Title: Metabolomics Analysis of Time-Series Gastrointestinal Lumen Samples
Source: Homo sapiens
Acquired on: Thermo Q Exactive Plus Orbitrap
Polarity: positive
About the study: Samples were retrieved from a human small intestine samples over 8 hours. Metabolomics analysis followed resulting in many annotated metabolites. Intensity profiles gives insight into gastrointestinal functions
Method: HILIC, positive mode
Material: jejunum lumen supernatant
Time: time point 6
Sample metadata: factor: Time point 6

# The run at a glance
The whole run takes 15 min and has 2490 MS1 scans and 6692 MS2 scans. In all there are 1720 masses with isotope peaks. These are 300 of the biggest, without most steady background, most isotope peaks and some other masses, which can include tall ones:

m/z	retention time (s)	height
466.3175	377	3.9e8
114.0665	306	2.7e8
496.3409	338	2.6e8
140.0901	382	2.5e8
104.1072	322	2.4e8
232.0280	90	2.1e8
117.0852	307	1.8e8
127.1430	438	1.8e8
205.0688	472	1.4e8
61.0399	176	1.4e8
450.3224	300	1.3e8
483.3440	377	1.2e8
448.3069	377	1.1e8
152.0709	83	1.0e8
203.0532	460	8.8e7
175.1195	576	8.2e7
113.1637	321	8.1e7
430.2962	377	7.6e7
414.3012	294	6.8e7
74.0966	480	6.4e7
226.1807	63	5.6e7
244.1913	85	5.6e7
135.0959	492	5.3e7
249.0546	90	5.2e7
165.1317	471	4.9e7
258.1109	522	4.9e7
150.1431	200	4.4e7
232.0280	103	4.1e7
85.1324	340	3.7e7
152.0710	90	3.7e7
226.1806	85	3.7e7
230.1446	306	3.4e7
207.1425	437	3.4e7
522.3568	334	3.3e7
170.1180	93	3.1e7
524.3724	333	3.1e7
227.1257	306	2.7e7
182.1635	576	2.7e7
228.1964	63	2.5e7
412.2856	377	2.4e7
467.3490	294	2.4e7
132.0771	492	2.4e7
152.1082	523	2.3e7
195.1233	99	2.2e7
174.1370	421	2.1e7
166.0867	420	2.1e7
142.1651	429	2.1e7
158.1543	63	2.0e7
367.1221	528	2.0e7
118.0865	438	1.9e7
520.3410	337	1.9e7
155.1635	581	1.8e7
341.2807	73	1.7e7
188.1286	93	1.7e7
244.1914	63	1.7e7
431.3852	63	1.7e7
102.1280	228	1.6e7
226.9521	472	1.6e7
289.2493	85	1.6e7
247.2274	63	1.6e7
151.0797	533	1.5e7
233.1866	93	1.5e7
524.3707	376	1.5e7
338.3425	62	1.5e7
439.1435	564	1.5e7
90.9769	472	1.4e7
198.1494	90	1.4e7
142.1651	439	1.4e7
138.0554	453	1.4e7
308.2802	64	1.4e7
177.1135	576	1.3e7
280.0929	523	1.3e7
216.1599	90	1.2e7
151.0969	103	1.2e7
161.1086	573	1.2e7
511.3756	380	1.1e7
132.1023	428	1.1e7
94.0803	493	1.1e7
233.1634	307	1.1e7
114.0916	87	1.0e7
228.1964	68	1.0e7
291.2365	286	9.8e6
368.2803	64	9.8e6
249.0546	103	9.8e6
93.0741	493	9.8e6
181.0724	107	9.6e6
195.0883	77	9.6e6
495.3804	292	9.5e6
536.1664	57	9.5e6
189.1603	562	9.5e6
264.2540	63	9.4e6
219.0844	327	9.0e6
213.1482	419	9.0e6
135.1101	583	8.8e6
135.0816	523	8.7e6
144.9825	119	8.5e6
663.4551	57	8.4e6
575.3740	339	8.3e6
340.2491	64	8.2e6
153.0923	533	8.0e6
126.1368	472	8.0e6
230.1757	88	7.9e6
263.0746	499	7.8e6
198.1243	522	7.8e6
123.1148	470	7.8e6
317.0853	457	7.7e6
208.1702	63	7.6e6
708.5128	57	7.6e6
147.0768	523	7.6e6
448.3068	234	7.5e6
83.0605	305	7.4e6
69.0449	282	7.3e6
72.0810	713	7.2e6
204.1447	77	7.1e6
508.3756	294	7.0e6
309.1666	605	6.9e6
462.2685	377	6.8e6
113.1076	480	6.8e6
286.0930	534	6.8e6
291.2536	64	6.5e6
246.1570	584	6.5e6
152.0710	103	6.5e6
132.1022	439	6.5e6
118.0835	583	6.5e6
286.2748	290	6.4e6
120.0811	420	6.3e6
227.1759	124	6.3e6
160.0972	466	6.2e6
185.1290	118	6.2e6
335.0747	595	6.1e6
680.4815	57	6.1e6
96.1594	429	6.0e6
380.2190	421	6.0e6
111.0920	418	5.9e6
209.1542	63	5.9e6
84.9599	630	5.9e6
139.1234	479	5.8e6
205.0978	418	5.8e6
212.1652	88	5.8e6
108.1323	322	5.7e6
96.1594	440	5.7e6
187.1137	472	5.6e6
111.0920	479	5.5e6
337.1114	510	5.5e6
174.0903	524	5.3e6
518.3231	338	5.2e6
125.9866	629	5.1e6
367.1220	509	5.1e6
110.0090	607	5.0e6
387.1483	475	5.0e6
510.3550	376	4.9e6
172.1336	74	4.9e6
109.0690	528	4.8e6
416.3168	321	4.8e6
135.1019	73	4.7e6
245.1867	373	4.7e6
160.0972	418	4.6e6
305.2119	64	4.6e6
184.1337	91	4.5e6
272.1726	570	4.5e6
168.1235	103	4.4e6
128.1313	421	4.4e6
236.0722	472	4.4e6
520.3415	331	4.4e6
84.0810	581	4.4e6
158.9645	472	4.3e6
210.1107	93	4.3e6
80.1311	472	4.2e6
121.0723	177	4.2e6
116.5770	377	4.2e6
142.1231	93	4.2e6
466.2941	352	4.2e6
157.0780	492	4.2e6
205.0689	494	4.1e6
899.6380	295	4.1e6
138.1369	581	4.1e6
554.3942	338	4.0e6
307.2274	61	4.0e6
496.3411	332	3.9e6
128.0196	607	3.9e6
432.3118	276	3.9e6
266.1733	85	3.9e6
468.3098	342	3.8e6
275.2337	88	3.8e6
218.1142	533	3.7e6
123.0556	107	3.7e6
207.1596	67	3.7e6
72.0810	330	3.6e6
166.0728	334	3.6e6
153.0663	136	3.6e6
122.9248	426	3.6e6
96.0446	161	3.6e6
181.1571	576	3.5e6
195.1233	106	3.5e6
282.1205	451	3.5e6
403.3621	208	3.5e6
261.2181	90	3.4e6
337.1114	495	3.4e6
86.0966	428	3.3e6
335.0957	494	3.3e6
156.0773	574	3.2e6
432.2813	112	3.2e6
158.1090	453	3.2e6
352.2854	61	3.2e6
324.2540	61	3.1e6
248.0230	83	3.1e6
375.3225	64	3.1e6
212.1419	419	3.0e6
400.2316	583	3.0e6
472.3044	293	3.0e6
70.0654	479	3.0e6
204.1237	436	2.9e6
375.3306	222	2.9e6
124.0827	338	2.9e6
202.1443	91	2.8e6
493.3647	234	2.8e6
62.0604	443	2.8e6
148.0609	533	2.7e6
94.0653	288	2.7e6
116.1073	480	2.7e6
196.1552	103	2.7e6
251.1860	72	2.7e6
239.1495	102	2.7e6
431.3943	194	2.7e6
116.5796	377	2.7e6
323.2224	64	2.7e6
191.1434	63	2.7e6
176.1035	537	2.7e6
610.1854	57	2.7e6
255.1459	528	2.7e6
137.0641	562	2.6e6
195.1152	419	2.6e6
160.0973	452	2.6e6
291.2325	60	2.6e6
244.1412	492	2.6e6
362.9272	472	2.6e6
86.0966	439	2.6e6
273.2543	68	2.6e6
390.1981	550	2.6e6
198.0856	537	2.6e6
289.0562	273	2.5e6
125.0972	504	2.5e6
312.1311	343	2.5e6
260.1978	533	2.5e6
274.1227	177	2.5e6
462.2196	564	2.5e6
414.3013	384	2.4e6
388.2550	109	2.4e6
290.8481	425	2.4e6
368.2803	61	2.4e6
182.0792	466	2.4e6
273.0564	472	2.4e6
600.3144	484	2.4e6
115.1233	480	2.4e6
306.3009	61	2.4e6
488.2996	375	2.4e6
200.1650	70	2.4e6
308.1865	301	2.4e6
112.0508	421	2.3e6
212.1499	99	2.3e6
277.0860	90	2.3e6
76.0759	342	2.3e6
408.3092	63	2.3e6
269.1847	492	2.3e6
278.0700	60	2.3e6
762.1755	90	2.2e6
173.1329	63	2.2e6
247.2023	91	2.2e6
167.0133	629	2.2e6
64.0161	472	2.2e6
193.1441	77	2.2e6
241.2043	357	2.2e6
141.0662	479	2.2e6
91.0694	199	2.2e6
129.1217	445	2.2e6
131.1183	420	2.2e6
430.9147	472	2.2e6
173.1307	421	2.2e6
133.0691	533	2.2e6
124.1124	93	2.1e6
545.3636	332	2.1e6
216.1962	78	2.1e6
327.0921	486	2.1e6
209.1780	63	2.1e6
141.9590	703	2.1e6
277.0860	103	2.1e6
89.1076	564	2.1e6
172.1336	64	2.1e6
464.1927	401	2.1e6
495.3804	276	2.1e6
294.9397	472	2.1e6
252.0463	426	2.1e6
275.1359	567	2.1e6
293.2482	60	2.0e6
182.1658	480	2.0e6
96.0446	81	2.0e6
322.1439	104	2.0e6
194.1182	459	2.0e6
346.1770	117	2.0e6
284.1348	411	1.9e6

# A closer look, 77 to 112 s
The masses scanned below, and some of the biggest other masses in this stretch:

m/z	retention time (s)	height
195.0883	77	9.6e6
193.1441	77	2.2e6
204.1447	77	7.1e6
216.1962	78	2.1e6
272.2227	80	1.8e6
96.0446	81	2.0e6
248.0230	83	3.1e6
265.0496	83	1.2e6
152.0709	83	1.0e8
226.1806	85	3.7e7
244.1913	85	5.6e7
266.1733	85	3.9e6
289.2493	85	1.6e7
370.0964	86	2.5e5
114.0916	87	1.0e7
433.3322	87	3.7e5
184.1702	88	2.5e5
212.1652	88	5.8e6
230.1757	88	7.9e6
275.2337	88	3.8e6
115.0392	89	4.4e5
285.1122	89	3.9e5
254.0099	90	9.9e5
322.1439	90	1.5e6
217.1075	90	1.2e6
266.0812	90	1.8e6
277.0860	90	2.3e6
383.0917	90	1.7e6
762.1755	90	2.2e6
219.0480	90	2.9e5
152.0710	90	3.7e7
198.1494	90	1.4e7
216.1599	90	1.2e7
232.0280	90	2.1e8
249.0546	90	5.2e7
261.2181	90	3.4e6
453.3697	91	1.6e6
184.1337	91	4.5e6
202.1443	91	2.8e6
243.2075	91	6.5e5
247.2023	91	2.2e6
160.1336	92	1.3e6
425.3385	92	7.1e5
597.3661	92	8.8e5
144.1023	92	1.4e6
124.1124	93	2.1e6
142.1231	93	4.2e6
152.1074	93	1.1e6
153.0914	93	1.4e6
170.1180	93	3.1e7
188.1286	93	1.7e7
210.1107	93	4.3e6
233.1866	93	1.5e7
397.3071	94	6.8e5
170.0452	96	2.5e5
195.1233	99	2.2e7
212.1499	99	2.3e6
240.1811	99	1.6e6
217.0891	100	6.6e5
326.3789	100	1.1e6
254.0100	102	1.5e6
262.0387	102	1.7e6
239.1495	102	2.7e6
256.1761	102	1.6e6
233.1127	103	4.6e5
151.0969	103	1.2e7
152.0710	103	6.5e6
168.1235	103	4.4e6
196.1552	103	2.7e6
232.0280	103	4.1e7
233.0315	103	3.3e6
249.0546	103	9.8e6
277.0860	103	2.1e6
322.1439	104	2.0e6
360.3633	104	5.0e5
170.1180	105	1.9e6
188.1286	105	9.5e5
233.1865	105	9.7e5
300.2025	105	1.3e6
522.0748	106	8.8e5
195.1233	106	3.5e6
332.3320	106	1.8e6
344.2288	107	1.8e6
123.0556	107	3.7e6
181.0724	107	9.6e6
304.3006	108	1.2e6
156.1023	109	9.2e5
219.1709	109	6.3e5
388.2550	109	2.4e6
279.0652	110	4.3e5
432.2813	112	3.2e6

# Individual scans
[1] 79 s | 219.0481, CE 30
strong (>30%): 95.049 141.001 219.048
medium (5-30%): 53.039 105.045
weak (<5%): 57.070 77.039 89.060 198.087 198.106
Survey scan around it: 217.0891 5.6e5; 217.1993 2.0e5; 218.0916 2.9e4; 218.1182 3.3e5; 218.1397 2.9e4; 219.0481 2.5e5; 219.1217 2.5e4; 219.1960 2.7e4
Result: Likely formula C12H10O2S ([M+H]+, ion C12H11O2S+). Estimated probability 1.00. Likely class: Benzene and substituted derivatives.
Fragment ions: 53.039 C4H5+ | 95.049 C6H7O+ | 141.001 C6H5O2S+ | 219.048 C12H11O2S+ precursor
Ranked candidates for C12H10O2S [M+H]+: Diphenylsulfone, O=S(=O)(c1ccccc1)c1ccccc1: 0.45 | not listed: 0.55

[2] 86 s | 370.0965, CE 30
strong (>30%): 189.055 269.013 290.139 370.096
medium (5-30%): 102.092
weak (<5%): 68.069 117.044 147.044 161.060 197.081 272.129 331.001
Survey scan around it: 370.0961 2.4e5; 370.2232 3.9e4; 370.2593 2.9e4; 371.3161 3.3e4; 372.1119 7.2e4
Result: Level 4: C16H20NO7S+.
Fragment ions: 102.092 C5H12NO+ | 161.060 C10H9O2+ | 189.055 C11H9O3+ | 269.013 C11H9O6S+ | 290.139 C16H20NO4+ | 370.096 C16H20NO7S+ precursor

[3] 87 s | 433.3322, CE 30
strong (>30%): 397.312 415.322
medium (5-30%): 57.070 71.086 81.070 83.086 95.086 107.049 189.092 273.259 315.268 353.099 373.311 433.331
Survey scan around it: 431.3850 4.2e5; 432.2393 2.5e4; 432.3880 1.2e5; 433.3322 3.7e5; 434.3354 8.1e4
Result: Composition C27H45O4+; not identified further. Estimated probability 0.99. Likely class: Steroids and steroid derivatives.
Fragment ions: 57.070 C4H9+ | 71.086 C5H11+ | 81.070 C6H9+ | 83.086 C6H11+ | 95.086 C7H11+ | 107.049 C7H7O+ | 189.092 C12H13O2+ | 273.259 C20H33+ | 373.311 C25H41O2+ | 397.312 C27H41O2+ | 415.322 C27H43O3+ | 433.331 C27H45O4+ precursor

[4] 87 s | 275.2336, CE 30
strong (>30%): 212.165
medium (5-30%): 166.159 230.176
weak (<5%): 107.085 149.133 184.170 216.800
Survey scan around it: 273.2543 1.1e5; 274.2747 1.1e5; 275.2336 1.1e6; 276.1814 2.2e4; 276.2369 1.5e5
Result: Likely formula C14H27NO3 ([M+NH4]+, ion C14H31N2O3+). Estimated probability 0.76.
Fragment ions: 166.159 C11H20N+ | 212.165 C12H22NO2+ | 230.176 C12H24NO3+
Ranked candidates for C14H27NO3 [M+NH4]+: 12-(dimethylamino)-12-oxododecanoic acid, CN(C)C(=O)CCCCCCCCCCC(=O)O: 0.25 | 12-(ethylamino)-12-oxododecanoic acid, CCNC(=O)CCCCCCCCCCC(=O)O: 0.21 | N-Lauroylglycine, CCCCCCCCCCCC(=O)NCC(=O)O: 0.03 | not listed: 0.51

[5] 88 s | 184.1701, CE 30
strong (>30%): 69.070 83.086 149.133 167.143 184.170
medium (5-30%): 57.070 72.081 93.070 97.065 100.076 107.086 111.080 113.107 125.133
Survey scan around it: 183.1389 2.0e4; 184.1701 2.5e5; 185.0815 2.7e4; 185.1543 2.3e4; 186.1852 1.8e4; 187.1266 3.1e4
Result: Composition C11H22NO+; not identified further. Estimated probability 1.00.
Fragment ions: 57.070 C4H9+ | 69.070 C5H9+ | 72.081 C4H10N+ | 83.086 C6H11+ | 93.070 C7H9+ | 97.065 C6H9O+ | 100.076 C5H10NO+ | 107.086 C8H11+ | 111.080 C7H11O+ | 125.133 C9H17+ | 149.133 C11H17+ | 167.143 C11H19O+ | 184.170 C11H22NO+ precursor
Ranked candidates for C11H23NO2 [M+H-H2O]+: 3-hydroxyundecanamide, CCCCCCCCC(O)CC(N)=O: 0.28 | 5-hydroxyundecanamide, CCCCCCC(O)CCCC(N)=O: 0.04 | not listed: 0.68

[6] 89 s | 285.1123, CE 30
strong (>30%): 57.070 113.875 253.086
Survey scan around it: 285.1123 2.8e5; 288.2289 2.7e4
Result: Composition C17H17O4+; not identified further. May be an in-source fragment. Estimated probability 0.92.
Fragment ions: 57.070 C4H9+ | 253.086 C16H13O3+

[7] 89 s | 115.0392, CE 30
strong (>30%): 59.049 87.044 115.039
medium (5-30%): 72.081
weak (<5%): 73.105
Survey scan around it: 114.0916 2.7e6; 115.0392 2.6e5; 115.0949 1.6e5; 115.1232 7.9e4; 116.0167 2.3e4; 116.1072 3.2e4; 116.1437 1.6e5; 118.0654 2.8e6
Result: Composition C5H7O3+; not identified further. Estimated probability 1.00.
Fragment ions: 59.049 C3H7O+ | 87.044 C4H7O2+ | 115.039 C5H7O3+ precursor
Ranked candidates for C5H6O3 [M+H]+: CC1=C(O)C(=O)CO1: 0.14 | not listed: 0.86

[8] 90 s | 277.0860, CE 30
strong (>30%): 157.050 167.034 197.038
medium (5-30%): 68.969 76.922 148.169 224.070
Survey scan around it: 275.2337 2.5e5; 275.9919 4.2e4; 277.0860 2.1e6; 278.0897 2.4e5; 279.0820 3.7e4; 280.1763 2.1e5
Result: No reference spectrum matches. Formula candidates: C10H17N2O5S+ 0.52. Top candidate: [M+H]+ of C10H16N2O5S. Assuming C10H17N2O5S+: fragment formulas: 197.038 C8H9N2O2S+, 167.034 C8H7O4+, 157.050 C7H9O4+.

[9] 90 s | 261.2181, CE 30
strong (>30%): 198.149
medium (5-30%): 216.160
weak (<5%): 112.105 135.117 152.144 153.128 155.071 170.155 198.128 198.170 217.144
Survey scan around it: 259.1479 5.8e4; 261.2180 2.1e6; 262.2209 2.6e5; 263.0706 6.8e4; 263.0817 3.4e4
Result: Likely formula C13H25NO3 ([M+NH4]+, ion C13H29N2O3+). Estimated probability 0.72.
Fragment ions: 198.149 C11H20NO2+ | 216.160 C11H22NO3+
Ranked candidates for C13H25NO3 [M+NH4]+: CN(C)C(=O)CCCCCCCCCC(=O)O (in silico): 0.17 | 11-(ethylamino)-11-oxoundecanoic acid, CCNC(=O)CCCCCCCCCC(=O)O: 0.05 | not listed: 0.78

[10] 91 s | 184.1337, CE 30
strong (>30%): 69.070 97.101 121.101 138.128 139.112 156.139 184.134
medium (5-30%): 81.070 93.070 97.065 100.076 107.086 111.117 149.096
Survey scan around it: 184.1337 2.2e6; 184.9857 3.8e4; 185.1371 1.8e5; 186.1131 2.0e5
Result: Composition C10H18NO2+; not identified further. Estimated probability 1.00.
Fragment ions: 69.070 C5H9+ | 81.070 C6H9+ | 93.070 C7H9+ | 97.065 C6H9O+ | 97.101 C7H13+ | 100.076 C5H10NO+ | 107.086 C8H11+ | 111.117 C8H15+ | 121.101 C9H13+ | 138.128 C9H16N+ | 139.112 C9H15O+ | 149.096 C10H13O+ | 156.139 C9H18NO+ | 184.134 C10H18NO2+ precursor

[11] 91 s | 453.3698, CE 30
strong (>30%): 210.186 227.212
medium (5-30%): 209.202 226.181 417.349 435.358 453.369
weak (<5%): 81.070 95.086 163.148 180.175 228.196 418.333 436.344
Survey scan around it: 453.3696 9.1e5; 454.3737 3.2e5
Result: Best ion formula, uncertain: C26H49N2O4+. Estimated probability 0.85.
Fragment ions: 209.202 C13H25N2+ | 210.186 C13H24NO+ | 226.181 C13H24NO2+ | 227.212 C13H27N2O+ | 417.349 C26H45N2O2+ | 418.333 C26H44NO3+ | 435.358 C26H47N2O3+ | 436.344 C26H46NO4+ | 453.369 C26H49N2O4+ precursor

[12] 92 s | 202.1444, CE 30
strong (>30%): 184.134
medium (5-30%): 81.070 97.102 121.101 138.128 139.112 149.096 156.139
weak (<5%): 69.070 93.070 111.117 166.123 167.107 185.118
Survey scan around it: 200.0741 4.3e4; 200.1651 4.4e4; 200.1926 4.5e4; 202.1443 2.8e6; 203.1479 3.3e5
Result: Composition C10H20NO3+; not identified further. Estimated probability 1.00. Likely class: Fatty Acyls.
Fragment ions: 81.070 C6H9+ | 97.102 C7H13+ | 121.101 C9H13+ | 138.128 C9H16N+ | 139.112 C9H15O+ | 149.096 C10H13O+ | 156.139 C9H18NO+ | 184.134 C10H18NO2+

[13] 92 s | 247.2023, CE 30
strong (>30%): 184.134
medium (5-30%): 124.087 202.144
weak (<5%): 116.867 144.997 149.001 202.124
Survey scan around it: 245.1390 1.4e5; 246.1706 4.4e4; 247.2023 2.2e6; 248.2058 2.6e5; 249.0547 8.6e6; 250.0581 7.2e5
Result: Composition C12H27N2O3+; not identified further. Estimated probability 0.98.
Fragment ions: 184.134 C10H18NO2+ | 202.144 C10H20NO3+

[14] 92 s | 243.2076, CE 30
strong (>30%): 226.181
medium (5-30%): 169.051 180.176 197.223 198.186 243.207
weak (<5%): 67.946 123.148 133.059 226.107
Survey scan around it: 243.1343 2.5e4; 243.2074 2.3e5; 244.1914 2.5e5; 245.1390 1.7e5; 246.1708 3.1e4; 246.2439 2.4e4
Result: Composition C13H27N2O2+; not identified further. Estimated probability 0.94.
Fragment ions: 180.176 C12H22N+ | 198.186 C12H24NO+ | 226.181 C13H24NO2+ | 243.207 C13H27N2O2+ precursor
Ranked candidates for C13H26N2O2 [M+H]+: CCC=CCCCNC(CCCCN)C(=O)O: 0.11 | not listed: 0.89

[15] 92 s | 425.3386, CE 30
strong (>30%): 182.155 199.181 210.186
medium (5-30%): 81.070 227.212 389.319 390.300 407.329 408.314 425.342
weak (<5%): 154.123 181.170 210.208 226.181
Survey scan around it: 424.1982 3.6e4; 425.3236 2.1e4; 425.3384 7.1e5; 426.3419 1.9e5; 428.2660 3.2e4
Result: Composition C24H45N2O4+; not identified further. Estimated probability 0.96.
Fragment ions: 81.070 C6H9+ | 181.170 C11H21N2+ | 182.155 C11H20NO+ | 199.181 C11H23N2O+ | 210.186 C13H24NO+ | 227.212 C13H27N2O+ | 407.329 C24H43N2O3+ | 425.342 C24H45N2O4+ precursor

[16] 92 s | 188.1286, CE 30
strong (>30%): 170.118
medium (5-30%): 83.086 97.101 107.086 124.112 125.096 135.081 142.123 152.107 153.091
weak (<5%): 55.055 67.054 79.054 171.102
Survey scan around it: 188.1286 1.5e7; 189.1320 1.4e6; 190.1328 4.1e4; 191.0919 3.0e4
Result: Likely formula C9H17NO3 ([M+H]+, ion C9H18NO3+). Estimated probability 0.98. Likely class: Fatty Acyls.
Fragment ions: 83.086 C6H11+ | 97.101 C7H13+ | 107.086 C8H11+ | 124.112 C8H14N+ | 125.096 C8H13O+ | 135.081 C9H11O+ | 142.123 C8H16NO+ | 152.107 C9H14NO+ | 153.091 C9H13O2+ | 170.118 C9H16NO2+
Ranked candidates for C9H17NO3 [M+H]+: 9-amino-9-oxononanoic acid, NC(=O)CCCCCCCC(=O)O: 0.33 | 8-amino-7-oxononanoic acid, CC(N)C(=O)CCCCCC(=O)O: 0.07 | 8-amino-2-methyl-8-oxooctanoic acid, CC(CCCCCC(N)=O)C(=O)O: 0.05 | not listed: 0.55

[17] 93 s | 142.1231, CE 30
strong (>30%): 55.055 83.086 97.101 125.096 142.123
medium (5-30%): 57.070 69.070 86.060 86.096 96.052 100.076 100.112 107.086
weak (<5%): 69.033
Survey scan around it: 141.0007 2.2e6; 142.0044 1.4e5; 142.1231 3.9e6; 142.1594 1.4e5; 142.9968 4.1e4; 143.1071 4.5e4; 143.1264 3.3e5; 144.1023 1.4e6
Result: Appears at about the same time as scan 16, which has this ion among its fragments, so it may be a piece broken off in the ion source. Going by this scan only: Composition C8H16NO+; not identified further. Estimated probability 0.99.
Fragment ions: 55.055 C4H7+ | 57.070 C4H9+ | 69.033 C4H5O+ | 69.070 C5H9+ | 83.086 C6H11+ | 86.060 C4H8NO+ | 86.096 C5H12N+ | 97.101 C7H13+ | 100.076 C5H10NO+ | 100.112 C6H14N+ | 107.086 C8H11+ | 125.096 C8H13O+ | 142.123 C8H16NO+ precursor

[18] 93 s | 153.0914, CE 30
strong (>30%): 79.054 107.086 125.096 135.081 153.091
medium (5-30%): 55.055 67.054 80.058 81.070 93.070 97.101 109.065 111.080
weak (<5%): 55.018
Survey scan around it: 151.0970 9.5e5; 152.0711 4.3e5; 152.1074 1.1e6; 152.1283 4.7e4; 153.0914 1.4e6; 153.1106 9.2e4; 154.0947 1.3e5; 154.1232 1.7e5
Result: Appears at about the same time as scan 16, whose fragments include this mass, so it may be a piece formed before the scan. From this scan alone: Composition C9H13O2+; not identified further. May be an in-source fragment. Estimated probability 1.00.
Fragment ions: 55.055 C4H7+ | 67.054 C5H7+ | 79.054 C6H7+ | 81.070 C6H9+ | 93.070 C7H9+ | 97.101 C7H13+ | 107.086 C8H11+ | 109.065 C7H9O+ | 111.080 C7H11O+ | 125.096 C8H13O+ | 135.081 C9H11O+ | 153.091 C9H13O2+ precursor

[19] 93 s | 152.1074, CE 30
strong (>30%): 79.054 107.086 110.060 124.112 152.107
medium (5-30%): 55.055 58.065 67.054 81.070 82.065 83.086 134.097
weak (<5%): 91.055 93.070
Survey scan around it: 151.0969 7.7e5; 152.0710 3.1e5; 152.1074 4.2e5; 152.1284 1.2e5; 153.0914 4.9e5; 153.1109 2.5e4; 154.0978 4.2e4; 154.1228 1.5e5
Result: Appears at about the same time as scan 16, and the two masses fit one molecule, C9H17NO3, as [M+H]+ there and [M+H-2H2O]+ here. The ion is then C9H14NO+.
Fragment ions: 55.055 C4H7+ | 58.065 C3H8N+ | 67.054 C5H7+ | 79.054 C6H7+ | 81.070 C6H9+ | 82.065 C5H8N+ | 83.086 C6H11+ | 107.086 C8H11+ | 110.060 C6H8NO+ | 124.112 C8H14N+ | 134.097 C9H12N+ | 152.107 C9H14NO+ precursor

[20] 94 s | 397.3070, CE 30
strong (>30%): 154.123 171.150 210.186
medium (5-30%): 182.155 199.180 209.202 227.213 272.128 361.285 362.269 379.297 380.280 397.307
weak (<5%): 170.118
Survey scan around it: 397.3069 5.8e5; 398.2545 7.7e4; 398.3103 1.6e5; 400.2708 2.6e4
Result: Composition C22H41N2O4+; not identified further. Estimated probability 0.97.
Fragment ions: 154.123 C9H16NO+ | 170.118 C9H16NO2+ | 171.150 C9H19N2O+ | 182.155 C11H20NO+ | 199.180 C11H23N2O+ | 209.202 C13H25N2+ | 210.186 C13H24NO+ | 227.213 C13H27N2O+ | 361.285 C22H37N2O2+ | 362.269 C22H36NO3+ | 379.297 C22H39N2O3+ | 380.280 C22H38NO4+ | 397.307 C22H41N2O4+ precursor

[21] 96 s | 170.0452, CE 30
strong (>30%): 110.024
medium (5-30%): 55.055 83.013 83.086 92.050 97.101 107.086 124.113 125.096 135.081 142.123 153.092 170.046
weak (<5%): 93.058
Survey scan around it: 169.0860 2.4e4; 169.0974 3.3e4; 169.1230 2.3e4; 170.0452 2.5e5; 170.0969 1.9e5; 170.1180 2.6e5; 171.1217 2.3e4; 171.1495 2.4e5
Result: Likely formula C7H7NO4 ([M+H]+, ion C7H8NO4+). Estimated probability 0.76. The spectrum may be mixed.
Fragment ions: 55.055 C4H7+ | 83.013 C4H3O2+ | 92.050 C6H6N+ | 110.024 C5H4NO2+ | 170.046 C7H8NO4+ precursor

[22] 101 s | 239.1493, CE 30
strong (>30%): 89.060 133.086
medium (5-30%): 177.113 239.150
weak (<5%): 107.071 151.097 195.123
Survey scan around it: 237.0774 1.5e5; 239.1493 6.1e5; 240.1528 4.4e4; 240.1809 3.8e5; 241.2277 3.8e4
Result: Composition C10H23O6+; not identified further. Estimated probability 1.00. Likely class: Organooxygen compounds.
Fragment ions: 89.060 C4H9O2+ | 133.086 C6H13O3+ | 177.113 C8H17O4+ | 239.150 C10H23O6+ precursor

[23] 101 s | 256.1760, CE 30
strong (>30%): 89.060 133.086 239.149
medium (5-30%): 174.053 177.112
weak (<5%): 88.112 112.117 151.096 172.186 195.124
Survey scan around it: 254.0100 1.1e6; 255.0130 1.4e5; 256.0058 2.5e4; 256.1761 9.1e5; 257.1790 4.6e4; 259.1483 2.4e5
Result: C10H22O6, seen as [M+NH4]+; assigned to pentaethylene glycol, OCCOCCOCCOCCOCCO. Estimated probability 0.91. Likely class: Organooxygen compounds.
Fragment ions: 89.060 C4H9O2+ | 133.086 C6H13O3+ | 177.112 C8H17O4+ | 239.149 C10H23O6+
Ranked candidates for C10H22O6 [M+NH4]+: pentaethylene glycol, OCCOCCOCCOCCOCCO: 0.91 | not listed: 0.09

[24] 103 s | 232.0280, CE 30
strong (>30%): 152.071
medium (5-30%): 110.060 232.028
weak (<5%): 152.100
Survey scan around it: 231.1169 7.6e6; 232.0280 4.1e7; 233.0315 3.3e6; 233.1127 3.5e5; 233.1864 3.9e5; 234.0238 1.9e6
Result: C8H9NO5S, seen as [M+H]+; assigned to Paracetamol sulfate, CC(=O)Nc1ccc(OS(=O)(=O)O)cc1. Estimated probability 0.91. Likely class: Organic sulfuric acids and derivatives.
Fragment ions: 110.060 C6H8NO+ | 152.071 C8H10NO2+ | 232.028 C8H10NO5S+ precursor
Ranked candidates for C8H9NO5S [M+H]+: Paracetamol sulfate, CC(=O)Nc1ccc(OS(=O)(=O)O)cc1: 0.91 | not listed: 0.09

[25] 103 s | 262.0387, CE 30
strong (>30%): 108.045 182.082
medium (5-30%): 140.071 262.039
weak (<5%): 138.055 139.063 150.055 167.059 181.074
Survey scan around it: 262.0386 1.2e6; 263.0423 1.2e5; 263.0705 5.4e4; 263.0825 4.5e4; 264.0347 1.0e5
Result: Likely formula C9H11NO6S ([M+H]+, ion C9H12NO6S+). Estimated probability 1.00. Likely class: Organic sulfuric acids and derivatives.
Fragment ions: 108.045 C6H6NO+ | 140.071 C7H10NO2+ | 150.055 C8H8NO2+ | 182.082 C9H12NO3+ | 262.039 C9H12NO6S+ precursor
Ranked candidates for C9H11NO6S [M+H]+: (4-acetamido-2-methoxyphenyl) hydrogen sulfate, COc1cc(NC(C)=O)ccc1OS(=O)(=O)O: 0.44 | COc1ccc(NC(C)=O)cc1OS(=O)(=O)O (in silico): 0.08 | not listed: 0.48

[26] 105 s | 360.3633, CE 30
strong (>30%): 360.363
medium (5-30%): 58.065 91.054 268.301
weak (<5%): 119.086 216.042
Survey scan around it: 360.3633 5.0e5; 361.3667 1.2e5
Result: Cetalkonium, CCCCCCCCCCCCCCCC[N+](C)(C)Cc1ccccc1 or a close isomer (C25H46N, [M]+). Estimated probability 0.97. Likely class: Benzene and substituted derivatives.
Fragment ions: 58.065 C3H8N+ | 91.054 C7H7+ | 119.086 C9H11+ | 268.301 C18H38N+ | 360.363 C25H46N+ precursor

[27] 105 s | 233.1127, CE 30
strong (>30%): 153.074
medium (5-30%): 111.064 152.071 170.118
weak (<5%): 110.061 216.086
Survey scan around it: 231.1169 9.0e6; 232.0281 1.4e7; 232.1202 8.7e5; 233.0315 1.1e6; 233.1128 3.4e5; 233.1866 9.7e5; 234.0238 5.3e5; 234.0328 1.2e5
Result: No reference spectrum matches. No formula scored well. By mass alone: 170.118 C9H16NO2+. The spectrum may be mixed.

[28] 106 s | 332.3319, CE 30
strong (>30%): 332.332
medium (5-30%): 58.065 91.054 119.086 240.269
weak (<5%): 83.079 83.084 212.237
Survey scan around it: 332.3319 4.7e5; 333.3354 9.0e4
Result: Best ion formula, uncertain: C23H42N+. Estimated probability 0.79.
Fragment ions: 58.065 C3H8N+ | 91.054 C7H7+ | 119.086 C9H11+ | 212.237 C14H30N+ | 240.269 C16H34N+ | 332.332 C23H42N+ precursor

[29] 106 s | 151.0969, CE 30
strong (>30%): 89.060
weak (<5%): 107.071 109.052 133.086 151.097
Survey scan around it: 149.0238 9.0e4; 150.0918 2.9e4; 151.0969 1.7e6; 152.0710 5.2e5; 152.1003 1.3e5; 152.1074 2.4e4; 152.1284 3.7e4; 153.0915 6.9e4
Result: [M+H]+ of C6H14O4, probably Triethylene glycol, OCCOCCOCCO. Estimated probability 0.81. Likely class: Organooxygen compounds.
Fragment ions: 89.060 C4H9O2+ | 151.097 C6H15O4+ precursor
Ranked candidates for C6H14O4 [M+H]+: Triethylene glycol, OCCOCCOCCO: 0.81 | not listed: 0.19

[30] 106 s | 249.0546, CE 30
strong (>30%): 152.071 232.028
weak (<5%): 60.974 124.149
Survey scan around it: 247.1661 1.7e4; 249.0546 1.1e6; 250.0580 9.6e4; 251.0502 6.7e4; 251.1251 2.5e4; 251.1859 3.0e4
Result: Elutes with scan 24, and the two masses fit one molecule, C8H9NO5S, as [M+H]+ there and [M+NH4]+ here. So this ion is probably C8H13N2O5S+.
Fragment ions: 152.071 C8H10NO2+ | 232.028 C8H10NO5S+

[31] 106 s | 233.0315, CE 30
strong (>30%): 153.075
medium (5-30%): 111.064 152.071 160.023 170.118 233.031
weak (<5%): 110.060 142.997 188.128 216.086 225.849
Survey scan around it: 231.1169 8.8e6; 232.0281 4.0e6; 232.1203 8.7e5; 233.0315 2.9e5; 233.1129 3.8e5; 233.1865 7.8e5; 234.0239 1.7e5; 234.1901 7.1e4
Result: Composition C8H10NO5S+; not identified further. The selected precursor is its M+1 isotope peak. The spectrum may be mixed.

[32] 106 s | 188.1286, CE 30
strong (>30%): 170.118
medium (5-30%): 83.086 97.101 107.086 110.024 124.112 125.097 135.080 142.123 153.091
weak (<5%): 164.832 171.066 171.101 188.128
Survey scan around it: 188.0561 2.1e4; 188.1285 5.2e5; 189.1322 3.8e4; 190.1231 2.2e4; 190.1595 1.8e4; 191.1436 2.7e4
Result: [M+H]+ of C9H17NO3; best candidate, uncertain: 9-amino-9-oxononanoic acid, NC(=O)CCCCCCCC(=O)O. Estimated probability 0.51. Likely class: Fatty Acyls.
Fragment ions: 83.086 C6H11+ | 97.101 C7H13+ | 107.086 C8H11+ | 124.112 C8H14N+ | 125.097 C8H13O+ | 135.080 C9H11O+ | 142.123 C8H16NO+ | 153.091 C9H13O2+ | 170.118 C9H16NO2+ | 188.128 C9H18NO3+ precursor
Ranked candidates for C9H17NO3 [M+H]+: 9-amino-9-oxononanoic acid, NC(=O)CCCCCCCC(=O)O: 0.51 | 8-amino-7-oxononanoic acid, CC(N)C(=O)CCCCCC(=O)O: 0.07 | 8-amino-2-methyl-8-oxooctanoic acid, CC(CCCCCC(N)=O)C(=O)O: 0.05 | not listed: 0.37

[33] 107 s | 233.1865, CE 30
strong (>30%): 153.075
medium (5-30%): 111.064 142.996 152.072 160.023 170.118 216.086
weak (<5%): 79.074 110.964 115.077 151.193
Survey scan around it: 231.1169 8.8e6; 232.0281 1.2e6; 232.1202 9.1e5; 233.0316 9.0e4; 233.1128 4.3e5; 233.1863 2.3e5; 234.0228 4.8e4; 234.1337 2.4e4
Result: Best ion formula, uncertain: C11H25N2O3+. A better scan would help confirm this. Some main peaks are unassigned, so the spectrum may be mixed. The spectrum may be mixed.

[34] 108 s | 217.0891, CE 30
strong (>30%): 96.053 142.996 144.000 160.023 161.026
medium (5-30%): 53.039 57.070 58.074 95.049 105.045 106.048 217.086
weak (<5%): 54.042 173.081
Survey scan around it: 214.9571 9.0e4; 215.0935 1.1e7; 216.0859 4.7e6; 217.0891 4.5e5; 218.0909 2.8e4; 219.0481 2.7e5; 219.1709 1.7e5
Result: Probably not a sample metabolite as such: magnesium adduct ion, MgC4H16N3O4Na+. Estimated probability 0.55.

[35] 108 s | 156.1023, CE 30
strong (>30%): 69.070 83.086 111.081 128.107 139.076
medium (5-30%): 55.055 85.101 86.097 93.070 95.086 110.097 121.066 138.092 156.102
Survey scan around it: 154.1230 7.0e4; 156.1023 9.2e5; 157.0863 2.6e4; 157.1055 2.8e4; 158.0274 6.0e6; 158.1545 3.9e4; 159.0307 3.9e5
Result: Composition C8H14NO2+; not identified further. Estimated probability 1.00.
Fragment ions: 55.055 C4H7+ | 69.070 C5H9+ | 83.086 C6H11+ | 85.101 C6H13+ | 86.097 C5H12N+ | 93.070 C7H9+ | 95.086 C7H11+ | 110.097 C7H12N+ | 111.081 C7H11O+ | 121.066 C8H9O+ | 128.107 C7H14NO+ | 138.092 C8H12NO+ | 139.076 C8H11O2+ | 156.102 C8H14NO2+ precursor

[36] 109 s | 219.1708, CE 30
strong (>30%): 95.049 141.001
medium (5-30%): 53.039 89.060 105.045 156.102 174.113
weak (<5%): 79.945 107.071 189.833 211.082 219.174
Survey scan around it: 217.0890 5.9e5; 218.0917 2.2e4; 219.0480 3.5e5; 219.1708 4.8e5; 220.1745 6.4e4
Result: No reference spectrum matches. No formula scored well. By mass alone: 174.113 C8H16NO3+, 89.060 C4H9O2+, 53.039 C4H5+.

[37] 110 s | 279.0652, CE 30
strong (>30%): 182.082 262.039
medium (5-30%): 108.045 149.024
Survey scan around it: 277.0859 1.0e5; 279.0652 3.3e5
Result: Likely formula C9H11NO6S ([M+NH4]+, ion C9H15N2O6S+). Estimated probability 1.00. Likely class: Organic sulfuric acids and derivatives.
Fragment ions: 108.045 C6H6NO+ | 149.024 C8H5O3+ | 182.082 C9H12NO3+ | 262.039 C9H12NO6S+
Ranked candidates for C9H11NO6S [M+NH4]+: (4-acetamido-2-methoxyphenyl) hydrogen sulfate, COc1cc(NC(C)=O)ccc1OS(=O)(=O)O: 0.21 | COc1ccc(NC(C)=O)cc1OS(=O)(=O)O (in silico): 0.09 | 2-methoxyacetaminophen sulfate, COc1cc(OS(=O)(=O)O)ccc1NC(C)=O: 0.04 | not listed: 0.66

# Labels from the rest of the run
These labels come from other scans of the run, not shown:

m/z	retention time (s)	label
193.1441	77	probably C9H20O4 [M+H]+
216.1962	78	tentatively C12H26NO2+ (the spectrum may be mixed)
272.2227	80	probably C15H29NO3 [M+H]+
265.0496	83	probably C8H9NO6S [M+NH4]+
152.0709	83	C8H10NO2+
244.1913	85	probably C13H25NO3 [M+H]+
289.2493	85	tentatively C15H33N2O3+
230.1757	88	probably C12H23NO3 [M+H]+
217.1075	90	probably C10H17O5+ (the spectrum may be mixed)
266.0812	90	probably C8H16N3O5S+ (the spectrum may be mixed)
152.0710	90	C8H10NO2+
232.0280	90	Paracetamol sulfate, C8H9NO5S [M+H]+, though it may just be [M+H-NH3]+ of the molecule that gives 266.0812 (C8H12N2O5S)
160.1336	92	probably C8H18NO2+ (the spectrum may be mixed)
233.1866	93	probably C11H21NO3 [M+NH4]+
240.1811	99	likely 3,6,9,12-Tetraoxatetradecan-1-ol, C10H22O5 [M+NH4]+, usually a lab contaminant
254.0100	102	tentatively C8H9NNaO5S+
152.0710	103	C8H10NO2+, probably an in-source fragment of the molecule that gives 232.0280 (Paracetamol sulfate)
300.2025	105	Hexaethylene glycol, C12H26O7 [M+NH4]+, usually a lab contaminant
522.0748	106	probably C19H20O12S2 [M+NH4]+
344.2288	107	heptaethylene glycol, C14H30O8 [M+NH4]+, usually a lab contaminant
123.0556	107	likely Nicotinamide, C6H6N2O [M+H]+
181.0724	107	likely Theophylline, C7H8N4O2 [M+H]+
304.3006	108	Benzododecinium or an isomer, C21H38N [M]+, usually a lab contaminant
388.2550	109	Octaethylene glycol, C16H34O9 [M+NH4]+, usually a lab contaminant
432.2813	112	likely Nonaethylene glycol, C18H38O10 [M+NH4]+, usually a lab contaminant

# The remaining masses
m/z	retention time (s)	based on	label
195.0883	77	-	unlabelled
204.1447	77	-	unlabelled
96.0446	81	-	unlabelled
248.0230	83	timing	probably [M+H]+ of the molecule that gives 265.0496 (C8H9NO6S)
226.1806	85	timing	probably [M+H-H2O]+ of the molecule that gives 244.1913 (C13H25NO3)
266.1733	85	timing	probably [M+Na]+ of the molecule that gives 244.1913 (C13H25NO3)
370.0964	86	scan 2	C16H20NO7S+
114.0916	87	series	probably a PEG-type polymer or detergent, in a series with steps of C2H4O
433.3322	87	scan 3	C27H45O4+
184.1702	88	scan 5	C11H22NO+
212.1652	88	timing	probably an in-source fragment of the molecule that gives 275.2337 (C14H27NO3)
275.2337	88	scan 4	probably C14H27NO3 [M+NH4]+
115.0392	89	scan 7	C5H7O3+
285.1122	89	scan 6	probably C17H17O4+
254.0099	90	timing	probably [M+Na]+ of the molecule that gives 232.0280 (Paracetamol sulfate)
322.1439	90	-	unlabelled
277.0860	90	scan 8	unlabelled
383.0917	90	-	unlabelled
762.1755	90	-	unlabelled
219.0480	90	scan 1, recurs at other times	probably C12H10O2S [M+H]+ (perhaps background, or a peak's tail)
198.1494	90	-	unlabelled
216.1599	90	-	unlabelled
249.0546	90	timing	probably [M+NH4]+ of the molecule that gives 232.0280 (Paracetamol sulfate)
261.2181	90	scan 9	probably C13H25NO3 [M+NH4]+
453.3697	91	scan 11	tentatively C26H49N2O4+
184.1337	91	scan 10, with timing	C10H18NO2+, probably an in-source fragment of the molecule that gives 202.1443 (C10H20NO3+), in a PEG-type series, so probably a contaminant
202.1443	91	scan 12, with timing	C10H20NO3+, probably an in-source fragment of the molecule that gives 247.2023 (C12H27N2O3+)
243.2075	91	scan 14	C13H27N2O2+
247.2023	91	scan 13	C12H27N2O3+
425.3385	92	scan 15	C24H45N2O4+
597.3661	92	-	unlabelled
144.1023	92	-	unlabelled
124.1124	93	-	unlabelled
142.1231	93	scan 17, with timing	C8H16NO+, probably an in-source fragment of the molecule that gives 188.1286 (C9H17NO3)
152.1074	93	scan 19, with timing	probably [M+H-2H2O]+ of the molecule that gives 188.1286 (C9H17NO3)
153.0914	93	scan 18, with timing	C9H13O2+, probably an in-source fragment of the molecule that gives 188.1286 (C9H17NO3)
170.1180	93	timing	probably [M+H-H2O]+ of the molecule that gives 188.1286 (C9H17NO3)
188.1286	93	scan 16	probably C9H17NO3 [M+H]+
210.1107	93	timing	probably [M+Na]+ of the molecule that gives 188.1286 (C9H17NO3)
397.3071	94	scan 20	C22H41N2O4+
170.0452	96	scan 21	probably C7H7NO4 [M+H]+ (the spectrum may be mixed)
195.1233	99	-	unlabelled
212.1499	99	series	probably a PEG-type polymer or detergent, in a series with steps of C2H4O
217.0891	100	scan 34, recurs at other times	probably a magnesium adduct ion (perhaps background, or a peak's tail)
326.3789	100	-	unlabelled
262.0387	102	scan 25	probably C9H11NO6S [M+H]+
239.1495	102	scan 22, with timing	probably [M+H]+ of the molecule that gives 256.1761 (pentaethylene glycol), usually a lab contaminant
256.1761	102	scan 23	pentaethylene glycol, C10H22O6 [M+NH4]+, usually a lab contaminant
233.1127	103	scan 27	unlabelled
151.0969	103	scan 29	likely Triethylene glycol, C6H14O4 [M+H]+, usually a lab contaminant
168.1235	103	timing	probably [M+NH4]+ of the molecule that gives 151.0969 (likely Triethylene glycol), usually a lab contaminant
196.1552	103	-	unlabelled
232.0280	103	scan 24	Paracetamol sulfate, C8H9NO5S [M+H]+
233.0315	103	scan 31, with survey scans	probably an isotope peak of 232.0280
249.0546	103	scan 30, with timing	probably [M+NH4]+ of the molecule that gives 232.0280 (Paracetamol sulfate)
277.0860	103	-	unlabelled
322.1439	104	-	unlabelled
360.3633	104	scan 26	Cetalkonium or an isomer, C25H46N [M]+, usually a lab contaminant
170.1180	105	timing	probably [M+H-H2O]+ of the molecule that gives 188.1286 (tentatively 9-amino-9-oxononanoic acid)
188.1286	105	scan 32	tentatively 9-amino-9-oxononanoic acid, C9H17NO3 [M+H]+
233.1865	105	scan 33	tentatively C11H25N2O3+ (the spectrum may be mixed)
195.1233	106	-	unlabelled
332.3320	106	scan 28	tentatively C23H42N+
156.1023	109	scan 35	C8H14NO2+
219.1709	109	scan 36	unlabelled
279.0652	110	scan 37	probably C9H11NO6S [M+NH4]+

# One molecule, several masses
- At 83 s, 2 masses probably come from one molecule, C8H9NO6S: 265.0496 [M+NH4]+ and 248.0230 [M+H]+.
- At 85 s, 3 masses probably come from one molecule, C13H25NO3: 244.1913 [M+H]+, 266.1733 [M+Na]+ and 226.1806 [M+H-H2O]+.
- At 88 s, 2 masses probably come from one molecule, C14H27NO3: 275.2337 [M+NH4]+ and 212.1652 fragment.
- At 90 s, 3 masses probably come from one molecule, Paracetamol sulfate (C8H9NO5S): 232.0280 [M+H]+, 254.0099 [M+Na]+ and 249.0546 [M+NH4]+.
- At 93 s, 6 masses probably come from one molecule, C9H17NO3: 188.1286 [M+H]+, 210.1107 [M+Na]+, 170.1180 [M+H-H2O]+, 152.1074 [M+H-2H2O]+, 142.1231 fragment and 153.0914 fragment.
- At 102 s, 2 masses probably come from one molecule, pentaethylene glycol (C10H22O6), usually a lab contaminant: 256.1761 [M+NH4]+ and 239.1495 [M+H]+.
- At 103 s, 3 masses probably come from one molecule, Paracetamol sulfate (C8H9NO5S): 232.0280 [M+H]+, 249.0546 [M+NH4]+ and 152.0710 fragment.
- At 103 s, 2 masses probably come from one molecule, likely Triethylene glycol (C6H14O4), usually a lab contaminant: 151.0969 [M+H]+ and 168.1235 [M+NH4]+.
- At 105 s, 2 masses probably come from one molecule, tentatively 9-amino-9-oxononanoic acid (C9H17NO3): 188.1286 [M+H]+ and 170.1180 [M+H-H2O]+.